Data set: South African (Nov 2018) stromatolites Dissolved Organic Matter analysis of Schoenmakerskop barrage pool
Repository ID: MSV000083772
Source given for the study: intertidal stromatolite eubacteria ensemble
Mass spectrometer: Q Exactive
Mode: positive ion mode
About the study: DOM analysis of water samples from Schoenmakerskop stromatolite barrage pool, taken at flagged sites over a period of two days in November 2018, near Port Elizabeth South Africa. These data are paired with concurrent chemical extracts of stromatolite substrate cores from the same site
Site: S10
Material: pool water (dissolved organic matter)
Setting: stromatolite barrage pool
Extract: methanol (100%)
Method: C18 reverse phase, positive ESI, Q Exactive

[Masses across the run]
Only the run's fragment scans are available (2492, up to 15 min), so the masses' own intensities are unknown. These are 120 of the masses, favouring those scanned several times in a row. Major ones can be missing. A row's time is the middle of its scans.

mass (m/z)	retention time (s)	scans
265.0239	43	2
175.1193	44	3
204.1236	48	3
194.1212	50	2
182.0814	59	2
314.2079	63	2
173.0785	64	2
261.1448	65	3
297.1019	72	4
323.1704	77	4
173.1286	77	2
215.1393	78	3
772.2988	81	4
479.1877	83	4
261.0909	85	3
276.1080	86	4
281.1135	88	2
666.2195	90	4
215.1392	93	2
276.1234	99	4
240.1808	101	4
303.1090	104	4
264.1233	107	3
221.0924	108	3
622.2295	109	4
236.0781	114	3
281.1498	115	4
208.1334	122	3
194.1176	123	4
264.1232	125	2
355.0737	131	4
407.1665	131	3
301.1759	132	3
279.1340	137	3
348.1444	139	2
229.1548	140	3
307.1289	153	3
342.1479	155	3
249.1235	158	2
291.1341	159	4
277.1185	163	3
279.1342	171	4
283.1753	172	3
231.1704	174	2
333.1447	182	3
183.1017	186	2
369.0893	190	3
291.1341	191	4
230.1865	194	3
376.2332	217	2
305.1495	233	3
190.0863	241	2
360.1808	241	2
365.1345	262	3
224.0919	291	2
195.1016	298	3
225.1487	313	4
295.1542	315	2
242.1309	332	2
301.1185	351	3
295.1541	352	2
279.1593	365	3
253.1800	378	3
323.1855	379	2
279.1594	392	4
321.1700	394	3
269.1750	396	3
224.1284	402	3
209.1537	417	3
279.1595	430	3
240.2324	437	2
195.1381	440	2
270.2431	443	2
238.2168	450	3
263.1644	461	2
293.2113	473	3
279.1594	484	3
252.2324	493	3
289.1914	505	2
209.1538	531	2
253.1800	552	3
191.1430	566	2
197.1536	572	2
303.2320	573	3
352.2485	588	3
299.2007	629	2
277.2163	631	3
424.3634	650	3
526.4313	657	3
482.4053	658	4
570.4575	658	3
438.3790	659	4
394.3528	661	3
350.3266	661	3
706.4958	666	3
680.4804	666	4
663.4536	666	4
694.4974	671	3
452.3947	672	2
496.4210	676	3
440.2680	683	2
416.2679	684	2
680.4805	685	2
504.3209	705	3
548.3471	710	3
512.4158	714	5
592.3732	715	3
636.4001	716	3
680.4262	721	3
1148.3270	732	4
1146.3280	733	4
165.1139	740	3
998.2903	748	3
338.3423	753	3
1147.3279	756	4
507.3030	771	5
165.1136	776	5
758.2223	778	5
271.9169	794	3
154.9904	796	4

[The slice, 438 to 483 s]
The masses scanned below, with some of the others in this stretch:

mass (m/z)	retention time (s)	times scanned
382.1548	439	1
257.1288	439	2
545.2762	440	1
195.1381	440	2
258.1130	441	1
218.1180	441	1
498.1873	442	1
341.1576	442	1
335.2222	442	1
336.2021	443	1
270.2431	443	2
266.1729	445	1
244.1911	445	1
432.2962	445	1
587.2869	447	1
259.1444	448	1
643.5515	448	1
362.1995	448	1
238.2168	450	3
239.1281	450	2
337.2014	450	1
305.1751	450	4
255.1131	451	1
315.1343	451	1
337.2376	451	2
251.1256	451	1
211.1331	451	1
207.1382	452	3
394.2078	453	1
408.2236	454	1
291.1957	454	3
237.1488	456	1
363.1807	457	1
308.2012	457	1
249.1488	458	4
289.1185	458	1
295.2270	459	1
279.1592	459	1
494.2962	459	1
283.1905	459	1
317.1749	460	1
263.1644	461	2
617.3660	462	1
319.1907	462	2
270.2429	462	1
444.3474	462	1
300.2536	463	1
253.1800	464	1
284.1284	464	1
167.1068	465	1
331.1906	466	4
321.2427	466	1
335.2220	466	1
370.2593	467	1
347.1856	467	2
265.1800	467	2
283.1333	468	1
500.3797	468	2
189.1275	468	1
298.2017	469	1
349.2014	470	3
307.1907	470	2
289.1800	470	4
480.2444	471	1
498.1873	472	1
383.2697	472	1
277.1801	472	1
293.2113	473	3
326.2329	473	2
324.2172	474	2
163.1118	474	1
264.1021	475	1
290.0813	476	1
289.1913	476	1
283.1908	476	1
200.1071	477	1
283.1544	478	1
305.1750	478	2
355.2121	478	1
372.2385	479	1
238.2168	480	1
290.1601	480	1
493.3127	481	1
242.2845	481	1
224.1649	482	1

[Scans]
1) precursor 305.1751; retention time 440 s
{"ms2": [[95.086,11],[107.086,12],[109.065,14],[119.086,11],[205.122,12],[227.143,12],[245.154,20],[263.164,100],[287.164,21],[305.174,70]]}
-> The ion is C18H25O4+. (p = 1.00).
Peaks: 305.174 C18H25O4+ (precursor); 287.164 C18H23O3+ loss of H2O; 263.164 C16H23O3+ loss of C2H2O; 245.154 C16H21O2+ loss of C2H4O2; 227.143 C16H19O+ loss of C2H6O3; 205.122 C13H17O2+; 119.086 C9H11+; 109.065 C7H9O+; 107.086 C8H11+; 95.086 C7H11+

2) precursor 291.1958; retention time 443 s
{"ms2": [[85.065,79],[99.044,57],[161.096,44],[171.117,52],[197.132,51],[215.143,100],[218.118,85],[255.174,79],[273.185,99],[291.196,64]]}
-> The ion is C18H27O3+. (p = 1.00).
Peaks: 291.196 C18H27O3+ (precursor); 273.185 C18H25O2+ loss of H2O; 255.174 C18H23O+ loss of 2 H2O; 215.143 C15H19O+ loss of C3H8O2; 197.132 C15H17+; 171.117 C13H15+; 161.096 C11H13O+; 99.044 C5H7O2+; 85.065 C5H9O+

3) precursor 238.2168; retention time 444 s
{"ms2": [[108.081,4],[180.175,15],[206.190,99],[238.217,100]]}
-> The ion is C15H28NO+. (p = 1.00).
Peaks: 238.217 C15H28NO+ (precursor); 206.190 C14H24N+ loss of CH4O; 180.175 C12H22N+ loss of C3H6O

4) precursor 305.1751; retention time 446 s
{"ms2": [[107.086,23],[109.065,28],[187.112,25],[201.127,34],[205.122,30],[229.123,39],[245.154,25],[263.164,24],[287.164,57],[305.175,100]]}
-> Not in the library, but it fragments like parthenolide (C=C1C(=O)OC2C1CCC(C)=CCCC1(C)OC21) offset by +56.0262 = +C3H4O. 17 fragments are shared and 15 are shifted. That gives C18H24O4 ([M+H]+). The scaffold is a hypothesis.
Peaks: 305.175 C18H25O4+ (precursor); 287.164 C18H23O3+ loss of H2O; 245.154 C16H21O2+ loss of C2H4O2; 229.123 C15H17O2+ loss of C3H8O2; 201.127 C14H17O+; 187.112 C13H15O+; 109.065 C7H9O+; 107.086 C8H11+

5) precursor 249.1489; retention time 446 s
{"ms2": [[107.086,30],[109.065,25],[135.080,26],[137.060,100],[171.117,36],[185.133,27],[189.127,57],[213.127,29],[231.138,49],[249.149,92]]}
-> The ion is C15H21O3+. (p = 1.00).
Peaks: 249.149 C15H21O3+ (precursor); 231.138 C15H19O2+ loss of H2O; 213.127 C15H17O+ loss of 2 H2O; 189.127 C13H17O+ loss of C2H4O2; 185.133 C14H17+ loss of CH2O2 + H2O; 171.117 C13H15+ loss of C2H6O3; 137.060 C8H9O2+; 135.080 C9H11O+; 109.065 C7H9O+; 107.086 C8H11+

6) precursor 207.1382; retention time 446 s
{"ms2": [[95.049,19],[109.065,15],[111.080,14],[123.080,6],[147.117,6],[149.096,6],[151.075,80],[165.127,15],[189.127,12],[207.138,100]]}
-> The ion is C13H19O2+. (p = 1.00).
Peaks: 207.138 C13H19O2+ (precursor); 189.127 C13H17O+ loss of H2O; 165.127 C11H17O+ loss of C2H2O; 151.075 C9H11O2+ loss of C4H8; 149.096 C10H13O+ loss of C3H6O; 147.117 C11H15+ loss of C2H4O2; 123.080 C8H11O+ loss of C5H8O; 111.080 C7H11O+ loss of C6H8O; 109.065 C7H9O+ loss of C6H10O; 95.049 C6H7O+

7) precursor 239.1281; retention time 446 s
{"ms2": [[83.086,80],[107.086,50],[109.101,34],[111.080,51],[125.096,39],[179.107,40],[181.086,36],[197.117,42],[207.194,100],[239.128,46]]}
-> The ion is C13H19O4+. (p = 0.99).
Peaks: 239.128 C13H19O4+ (precursor); 197.117 C11H17O3+ loss of C2H2O; 181.086 C10H13O3+ loss of C3H6O; 179.107 C11H15O2+ loss of C2H4O2; 125.096 C8H13O+; 111.080 C7H11O+; 109.101 C8H13+; 107.086 C8H11+; 83.086 C6H11+

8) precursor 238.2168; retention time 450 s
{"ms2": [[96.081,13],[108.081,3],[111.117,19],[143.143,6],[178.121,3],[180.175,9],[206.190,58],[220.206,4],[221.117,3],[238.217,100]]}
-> The ion is C15H28NO+. This scan alone may not settle the call. (p = 0.97).
Peaks: 238.217 C15H28NO+ (precursor); 220.206 C15H26N+ loss of H2O; 206.190 C14H24N+ loss of CH4O; 180.175 C12H22N+ loss of C3H6O; 143.143 C9H19O+ loss of C6H9N; 111.117 C8H15+; 108.081 C7H10N+; 96.081 C6H10N+

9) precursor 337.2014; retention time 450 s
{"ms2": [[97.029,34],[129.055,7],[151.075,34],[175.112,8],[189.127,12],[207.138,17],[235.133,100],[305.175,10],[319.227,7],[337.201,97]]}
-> The ion is C19H29O5+. (p = 1.00).
Peaks: 337.201 C19H29O5+ (precursor); 305.175 C18H25O4+ loss of CH4O; 235.133 C14H19O3+; 207.138 C13H19O2+; 189.127 C13H17O+; 175.112 C12H15O+; 151.075 C9H11O2+; 129.055 C6H9O3+; 97.029 C5H5O2+

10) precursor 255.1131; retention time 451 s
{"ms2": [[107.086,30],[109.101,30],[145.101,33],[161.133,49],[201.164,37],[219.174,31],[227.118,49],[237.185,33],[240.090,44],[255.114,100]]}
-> The ion is C15H15N2O2+. This scan alone may not settle the call.

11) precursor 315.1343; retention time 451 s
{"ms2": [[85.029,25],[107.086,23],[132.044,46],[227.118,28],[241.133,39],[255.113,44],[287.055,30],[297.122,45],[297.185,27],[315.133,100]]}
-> Ion C17H19N2O4+, likely [M+H]+ of C17H18N2O4; structure open. (p = 0.80).
Peaks: 315.133 C17H19N2O4+ (precursor); 255.113 C15H15N2O2+ loss of C2H4O2; 241.133 C15H17N2O+ loss of C2H2O3; 227.118 C14H15N2O+ loss of C3H4O3; 132.044 C8H6NO+; 107.086 C8H11+; 85.029 C4H5O2+

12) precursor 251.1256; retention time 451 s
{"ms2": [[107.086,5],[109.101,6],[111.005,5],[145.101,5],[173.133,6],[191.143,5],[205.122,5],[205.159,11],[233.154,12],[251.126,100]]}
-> Ion C12H20NaO4+, likely [M+Na]+ of C12H20O4; structure open. (p = 0.86).
Peaks: 251.126 C12H20NaO4+ (precursor); 145.101 C11H13+; 111.005 C3H4NaO3+; 109.101 C8H13+; 107.086 C8H11+

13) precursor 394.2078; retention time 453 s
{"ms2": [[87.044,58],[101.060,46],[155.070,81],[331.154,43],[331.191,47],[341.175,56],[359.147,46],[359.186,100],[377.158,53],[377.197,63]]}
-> Ion C17H32NO9+, likely [M+NH4]+ of C17H28O9; structure open. (p = 0.87). Class: Carboxylic acids and derivatives. This scan alone may not settle the call.
Peaks: 155.070 C8H11O3+; 101.060 C5H9O2+; 87.044 C4H7O2+

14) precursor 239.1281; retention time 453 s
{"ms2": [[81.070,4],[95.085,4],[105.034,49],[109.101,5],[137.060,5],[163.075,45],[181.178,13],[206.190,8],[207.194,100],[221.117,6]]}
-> Ion C13H19O4+, likely [M+H]+ of C13H18O4; structure open.

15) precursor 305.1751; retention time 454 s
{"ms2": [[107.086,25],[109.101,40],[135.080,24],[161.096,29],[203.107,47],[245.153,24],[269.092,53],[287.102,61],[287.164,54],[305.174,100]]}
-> The ion is C18H25O4+. (p = 1.00).
Peaks: 305.174 C18H25O4+ (precursor); 287.164 C18H23O3+ loss of H2O; 245.153 C16H21O2+ loss of C2H4O2; 203.107 C13H15O2+; 161.096 C11H13O+; 135.080 C9H11O+; 109.101 C8H13+; 107.086 C8H11+

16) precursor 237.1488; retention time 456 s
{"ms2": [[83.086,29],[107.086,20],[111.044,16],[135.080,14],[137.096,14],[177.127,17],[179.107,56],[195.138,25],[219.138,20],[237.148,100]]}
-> Ion C14H21O3+, likely [M+H]+ of C14H20O3; structure open. (p = 0.76).
Peaks: 237.148 C14H21O3+ (precursor); 219.138 C14H19O2+ loss of H2O; 195.138 C12H19O2+ loss of C2H2O; 179.107 C11H15O2+ loss of C3H6O; 177.127 C12H17O+ loss of C2H4O2; 137.096 C9H13O+; 135.080 C9H11O+; 111.044 C6H7O2+; 107.086 C8H11+; 83.086 C6H11+

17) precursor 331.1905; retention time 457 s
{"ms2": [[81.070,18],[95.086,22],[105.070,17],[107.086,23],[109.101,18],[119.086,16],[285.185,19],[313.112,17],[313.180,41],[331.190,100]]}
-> The ion is C20H27O4+. (p = 1.00).
Peaks: 331.190 C20H27O4+ (precursor); 313.180 C20H25O3+ loss of H2O; 285.185 C19H25O2+ loss of CH2O2; 119.086 C9H11+; 109.101 C8H13+; 107.086 C8H11+; 105.070 C8H9+; 95.086 C7H11+; 81.070 C6H9+

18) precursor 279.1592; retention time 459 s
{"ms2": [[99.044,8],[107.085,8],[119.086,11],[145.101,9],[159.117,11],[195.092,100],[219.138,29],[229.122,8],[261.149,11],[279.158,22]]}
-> Ion C16H23O4+, likely [M+H]+ of C16H22O4; structure open.

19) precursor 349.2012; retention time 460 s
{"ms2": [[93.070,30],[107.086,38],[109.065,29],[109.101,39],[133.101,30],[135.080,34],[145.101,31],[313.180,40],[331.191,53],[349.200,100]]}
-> The ion is C20H29O5+. (p = 1.00).
Peaks: 349.200 C20H29O5+ (precursor); 331.191 C20H27O4+ loss of H2O; 313.180 C20H25O3+ loss of 2 H2O; 145.101 C11H13+; 135.080 C9H11O+; 109.101 C8H13+; 109.065 C7H9O+; 107.086 C8H11+; 93.070 C7H9+

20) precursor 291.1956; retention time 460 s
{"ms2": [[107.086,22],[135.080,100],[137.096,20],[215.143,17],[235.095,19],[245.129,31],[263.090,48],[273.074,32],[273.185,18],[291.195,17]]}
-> Ion C18H27O3+, likely [M+H]+ of C18H26O3; structure open. (p = 0.87).
Peaks: 291.195 C18H27O3+ (precursor); 273.185 C18H25O2+ loss of H2O; 215.143 C15H19O+ loss of C3H8O2; 137.096 C9H13O+; 135.080 C9H11O+; 107.086 C8H11+

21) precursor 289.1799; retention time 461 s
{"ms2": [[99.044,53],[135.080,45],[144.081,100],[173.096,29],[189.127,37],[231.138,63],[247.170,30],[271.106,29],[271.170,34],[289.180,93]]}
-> The ion is C18H25O3+. (p = 0.99).
Peaks: 289.180 C18H25O3+ (precursor); 247.170 C16H23O2+ loss of C2H2O; 231.138 C15H19O2+ loss of C3H6O; 189.127 C13H17O+; 173.096 C12H13O+; 135.080 C9H11O+; 99.044 C5H7O2+

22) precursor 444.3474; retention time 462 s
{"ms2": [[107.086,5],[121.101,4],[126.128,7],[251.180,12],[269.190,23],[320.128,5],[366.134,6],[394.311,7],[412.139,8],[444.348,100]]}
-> Ion C28H46NO3+, likely [M+H]+ of C28H45NO3; structure open. (p = 0.88). Class: Steroids and steroid derivatives.
Peaks: 444.348 C28H46NO3+ (precursor); 394.311 C27H40NO+; 269.190 C19H25O+; 126.128 C8H16N+; 107.086 C8H11+

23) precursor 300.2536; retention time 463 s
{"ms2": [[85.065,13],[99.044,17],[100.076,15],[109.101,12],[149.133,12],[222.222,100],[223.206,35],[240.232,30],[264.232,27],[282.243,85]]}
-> Tentatively the lipid Cer 17:1;O2 (C17H33NO3, [M+H]+). (p = 0.56).
Peaks: 282.243 C17H32NO2+ loss of H2O; 264.232 C17H30NO+ loss of 2 H2O; 240.232 C15H30NO+ loss of C2H4O2; 223.206 C15H27O+ loss of C2H7NO2; 222.222 C15H28N+ loss of C2H6O3; 149.133 C11H17+; 109.101 C8H13+; 100.076 C5H10NO+; 99.044 C5H7O2+; 85.065 C5H9O+

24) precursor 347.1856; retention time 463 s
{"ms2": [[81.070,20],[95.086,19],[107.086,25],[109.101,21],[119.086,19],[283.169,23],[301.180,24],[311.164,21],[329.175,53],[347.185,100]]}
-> The ion is C20H27O5+. (p = 1.00).
Peaks: 347.185 C20H27O5+ (precursor); 329.175 C20H25O4+ loss of H2O; 311.164 C20H23O3+ loss of 2 H2O; 301.180 C19H25O3+ loss of CH2O2; 283.169 C19H23O2+ loss of CH2O2 + H2O; 119.086 C9H11+; 109.101 C8H13+; 107.086 C8H11+; 95.086 C7H11+; 81.070 C6H9+

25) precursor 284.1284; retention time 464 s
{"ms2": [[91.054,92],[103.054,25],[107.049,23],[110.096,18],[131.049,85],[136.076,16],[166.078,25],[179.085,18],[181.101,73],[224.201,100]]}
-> Ion C17H18NO3+, likely [M+H]+ of C17H17NO3; structure open. (p = 0.91).
Peaks: 181.101 C14H13+; 179.085 C14H11+; 166.078 C13H10+•; 136.076 C8H10NO+; 131.049 C9H7O+; 110.096 C7H12N+; 107.049 C7H7O+; 103.054 C8H7+; 91.054 C7H7+

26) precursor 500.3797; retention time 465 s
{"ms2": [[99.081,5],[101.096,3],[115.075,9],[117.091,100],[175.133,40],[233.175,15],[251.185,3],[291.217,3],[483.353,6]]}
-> [M+NH4]+ of C24H50O9, probably PPG (8), CC(O)COC(C)COC(C)COC(C)COC(C)COC(C)COC(C)COC(C)CO. (p = 0.76). Class: Organooxygen compounds.
Possible structures for C24H50O9 [M+NH4]+ (probability): PPG (8), CC(O)COC(C)COC(C)COC(C)COC(C)COC(C)COC(C)COC(C)CO, p=76%; OCCCOCCCOCCCOCCCOCCCOCCCOCCCOCCCO, p=5%; CC(O)COC(C)COC(C)COC(C)COCC(C)OCC(C)OCC(C)OCC(C)O, p=4%; not listed, p=15%
Peaks: 483.353 C24H51O9+ loss of NH3; 233.175 C12H25O4+; 175.133 C9H19O3+; 117.091 C6H13O2+; 115.075 C6H11O2+; 99.081 C6H11O+

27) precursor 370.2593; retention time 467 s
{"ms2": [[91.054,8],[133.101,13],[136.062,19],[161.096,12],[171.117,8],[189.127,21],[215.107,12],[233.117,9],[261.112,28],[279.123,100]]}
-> Ion C20H36NO5+, likely [M+NH4]+ of C20H32O5; structure open. Much of the strong signal is not assigned to this ion.

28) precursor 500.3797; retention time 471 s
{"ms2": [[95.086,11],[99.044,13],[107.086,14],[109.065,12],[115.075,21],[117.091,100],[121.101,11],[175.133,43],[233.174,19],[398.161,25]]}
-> Likely PPG (8), CC(O)COC(C)COC(C)COC(C)COC(C)COC(C)COC(C)COC(C)CO or a close isomer (C24H50O9, [M+NH4]+). (p = 0.77). Class: Organooxygen compounds.
Possible structures for C24H50O9 [M+NH4]+ (probability): PPG (8), CC(O)COC(C)COC(C)COC(C)COC(C)COC(C)COC(C)COC(C)CO, p=21%; not listed, p=79%
Peaks: 233.174 C12H25O4+; 175.133 C9H19O3+; 117.091 C6H13O2+; 115.075 C6H11O2+; 109.065 C7H9O+; 107.086 C8H11+; 99.044 C5H7O2+; 95.086 C7H11+

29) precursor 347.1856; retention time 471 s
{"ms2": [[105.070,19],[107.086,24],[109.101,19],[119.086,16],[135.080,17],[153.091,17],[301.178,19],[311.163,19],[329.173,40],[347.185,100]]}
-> The ion is C20H27O5+. (p = 1.00).
Peaks: 347.185 C20H27O5+ (precursor); 153.091 C9H13O2+; 135.080 C9H11O+; 119.086 C9H11+; 109.101 C8H13+; 107.086 C8H11+; 105.070 C8H9+

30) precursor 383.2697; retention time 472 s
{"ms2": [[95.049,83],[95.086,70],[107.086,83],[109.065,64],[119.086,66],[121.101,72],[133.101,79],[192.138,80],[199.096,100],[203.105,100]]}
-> The ion is C24H35N2O2+. This scan alone may not settle the call. (p = 0.94).
Peaks: 192.138 C12H18NO+; 119.086 C9H11+; 109.065 C7H9O+; 107.086 C8H11+; 95.086 C7H11+; 95.049 C6H7O+

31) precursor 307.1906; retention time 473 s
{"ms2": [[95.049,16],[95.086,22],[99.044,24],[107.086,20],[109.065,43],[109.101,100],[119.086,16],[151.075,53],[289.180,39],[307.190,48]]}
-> The ion is C18H27O4+. (p = 1.00).
Peaks: 307.190 C18H27O4+ (precursor); 289.180 C18H25O3+ loss of H2O; 151.075 C9H11O2+; 119.086 C9H11+; 109.101 C8H13+; 109.065 C7H9O+; 107.086 C8H11+; 99.044 C5H7O2+; 95.086 C7H11+; 95.049 C6H7O+

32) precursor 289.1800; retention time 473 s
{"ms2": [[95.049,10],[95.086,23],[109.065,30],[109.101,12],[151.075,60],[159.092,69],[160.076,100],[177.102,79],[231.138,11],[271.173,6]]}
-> The ion is C18H25O3+. This scan alone may not settle the call. Much of the strong signal is not assigned to this ion.

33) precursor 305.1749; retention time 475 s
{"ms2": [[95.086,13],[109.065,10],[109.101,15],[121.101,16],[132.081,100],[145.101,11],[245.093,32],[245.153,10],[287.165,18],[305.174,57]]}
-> The ion is C18H25O4+.

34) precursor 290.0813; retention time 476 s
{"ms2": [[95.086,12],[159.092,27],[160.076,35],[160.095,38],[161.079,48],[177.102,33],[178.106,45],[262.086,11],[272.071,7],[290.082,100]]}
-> Ion formula probably C18H12NO3+. This scan alone may not settle the call. Much of the strong signal is not assigned to this ion.

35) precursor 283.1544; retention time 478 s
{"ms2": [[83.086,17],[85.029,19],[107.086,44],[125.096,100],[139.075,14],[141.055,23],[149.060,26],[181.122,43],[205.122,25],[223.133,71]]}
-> Ion C15H23O5+, likely [M+H]+ of C15H22O5; structure open. (p = 0.89).
Peaks: 223.133 C13H19O3+ loss of C2H4O2; 205.122 C13H17O2+ loss of C2H6O3; 181.122 C11H17O2+; 149.060 C9H9O2+; 141.055 C7H9O3+; 139.075 C8H11O2+; 125.096 C8H13O+; 107.086 C8H11+; 85.029 C4H5O2+; 83.086 C6H11+

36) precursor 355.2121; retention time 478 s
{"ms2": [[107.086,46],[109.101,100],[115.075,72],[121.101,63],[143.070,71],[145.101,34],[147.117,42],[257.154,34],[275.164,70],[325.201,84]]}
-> Ion C19H31O6+, likely [M+H]+ of C19H30O6; structure open. (p = 0.78).
Peaks: 325.201 C18H29O5+ loss of CH2O; 275.164 C17H23O3+; 257.154 C17H21O2+; 147.117 C11H15+; 145.101 C11H13+; 143.070 C7H11O3+; 115.075 C6H11O2+; 109.101 C8H13+; 107.086 C8H11+

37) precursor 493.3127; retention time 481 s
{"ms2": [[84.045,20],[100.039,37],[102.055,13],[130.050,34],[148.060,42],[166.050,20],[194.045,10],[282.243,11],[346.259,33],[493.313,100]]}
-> Small ions: 148.060 C5H10NO4+, 130.050 C5H8NO3+, 102.055 C4H8NO2+, 100.039 C4H6NO2+, 84.045 C4H6NO+. Formula candidates: C24H49N2O4S2+ 0.11. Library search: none.

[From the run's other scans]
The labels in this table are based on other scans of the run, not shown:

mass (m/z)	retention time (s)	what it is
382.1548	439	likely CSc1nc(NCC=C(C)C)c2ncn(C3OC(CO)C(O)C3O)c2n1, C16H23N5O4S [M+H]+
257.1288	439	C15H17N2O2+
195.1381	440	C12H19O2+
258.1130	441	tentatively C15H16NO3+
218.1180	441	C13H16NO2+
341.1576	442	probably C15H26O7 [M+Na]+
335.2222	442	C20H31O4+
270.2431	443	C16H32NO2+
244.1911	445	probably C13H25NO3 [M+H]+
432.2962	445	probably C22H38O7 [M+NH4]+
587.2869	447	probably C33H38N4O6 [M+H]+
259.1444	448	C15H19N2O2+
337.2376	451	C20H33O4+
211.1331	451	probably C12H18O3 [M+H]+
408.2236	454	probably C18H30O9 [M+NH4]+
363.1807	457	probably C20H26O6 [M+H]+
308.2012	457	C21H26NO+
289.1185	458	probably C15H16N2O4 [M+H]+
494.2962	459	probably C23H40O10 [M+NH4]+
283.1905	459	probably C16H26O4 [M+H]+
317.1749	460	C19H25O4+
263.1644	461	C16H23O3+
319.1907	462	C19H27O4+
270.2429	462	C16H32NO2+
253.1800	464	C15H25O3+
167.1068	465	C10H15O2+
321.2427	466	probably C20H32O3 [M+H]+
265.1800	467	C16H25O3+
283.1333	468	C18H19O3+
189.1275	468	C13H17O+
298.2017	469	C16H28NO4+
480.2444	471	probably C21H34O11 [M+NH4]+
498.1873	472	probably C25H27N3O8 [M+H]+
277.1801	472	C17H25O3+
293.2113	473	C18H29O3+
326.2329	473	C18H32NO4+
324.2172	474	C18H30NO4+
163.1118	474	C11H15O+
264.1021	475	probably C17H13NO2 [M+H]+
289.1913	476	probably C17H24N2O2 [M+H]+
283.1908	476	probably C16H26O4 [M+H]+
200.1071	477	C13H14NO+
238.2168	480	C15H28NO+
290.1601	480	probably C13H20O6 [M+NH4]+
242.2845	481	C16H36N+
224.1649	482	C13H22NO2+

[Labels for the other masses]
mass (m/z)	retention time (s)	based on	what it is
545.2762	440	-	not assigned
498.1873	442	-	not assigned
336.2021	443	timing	probably [M+NH4]+ of the molecule that gives 341.1576 (C15H26O7)
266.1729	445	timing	probably [M+Na]+ of the molecule that gives 244.1911 (C13H25NO3)
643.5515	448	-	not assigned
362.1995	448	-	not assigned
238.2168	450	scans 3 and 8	C15H28NO+
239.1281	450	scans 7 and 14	probably C13H18O4 [M+H]+
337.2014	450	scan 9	C19H29O5+
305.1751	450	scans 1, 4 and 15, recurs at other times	probably C18H24O4 [M+H]+ (perhaps background, or a peak's tail)
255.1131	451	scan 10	probably C15H15N2O2+
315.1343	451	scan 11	probably C17H18N2O4 [M+H]+
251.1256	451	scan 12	probably C12H20O4 [M+Na]+
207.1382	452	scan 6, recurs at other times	C13H19O2+ (perhaps background, or a peak's tail)
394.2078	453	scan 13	probably C17H28O9 [M+NH4]+
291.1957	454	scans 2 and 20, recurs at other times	probably C18H26O3 [M+H]+ (perhaps background, or a peak's tail)
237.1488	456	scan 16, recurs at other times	probably C14H20O3 [M+H]+ (perhaps background, or a peak's tail)
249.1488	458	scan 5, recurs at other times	C15H21O3+ (perhaps background, or a peak's tail)
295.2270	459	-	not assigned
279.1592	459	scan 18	probably C16H22O4 [M+H]+
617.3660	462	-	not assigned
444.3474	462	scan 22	probably C28H45NO3 [M+H]+
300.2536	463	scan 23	tentatively Cer 17:1;O2, C17H33NO3 [M+H]+
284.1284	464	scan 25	probably C17H17NO3 [M+H]+
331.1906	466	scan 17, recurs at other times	C20H27O4+ (perhaps background, or a peak's tail)
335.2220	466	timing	probably [M+H-H2O]+ of the molecule that gives 370.2593 (C20H32O5)
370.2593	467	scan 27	probably C20H32O5 [M+NH4]+ (the spectrum may be mixed)
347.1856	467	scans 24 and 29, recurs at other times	C20H27O5+ (perhaps background, or a peak's tail)
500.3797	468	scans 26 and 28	likely PPG (8), C24H50O9 [M+NH4]+, usually a lab contaminant
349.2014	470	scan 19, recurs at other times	C20H29O5+ (perhaps background, or a peak's tail)
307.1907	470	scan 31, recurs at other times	C18H27O4+ (perhaps background, or a peak's tail)
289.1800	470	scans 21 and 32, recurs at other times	C18H25O3+ (perhaps background, or a peak's tail)
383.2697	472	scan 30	probably C24H35N2O2+
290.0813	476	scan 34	tentatively C18H12NO3+ (the spectrum may be mixed)
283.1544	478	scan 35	probably C15H22O5 [M+H]+
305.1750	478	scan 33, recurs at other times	probably C18H25O4+ (perhaps background, or a peak's tail)
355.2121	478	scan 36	probably C19H30O6 [M+H]+
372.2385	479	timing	probably [M+NH4]+ of the molecule that gives 355.2121 (C19H30O6)
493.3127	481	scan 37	not assigned

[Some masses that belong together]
- At 442 s, 2 masses probably come from one molecule, C15H26O7: 341.1576 [M+Na]+ and 336.2021 [M+NH4]+.
- At 445 s, 2 masses probably come from one molecule, C13H25NO3: 244.1911 [M+H]+ and 266.1729 [M+Na]+.
- At 467 s, 2 masses probably come from one molecule, C20H32O5: 370.2593 [M+NH4]+ and 335.2220 [M+H-H2O]+.
- At 478 s, 2 masses probably come from one molecule, C19H30O6: 355.2121 [M+H]+ and 372.2385 [M+NH4]+.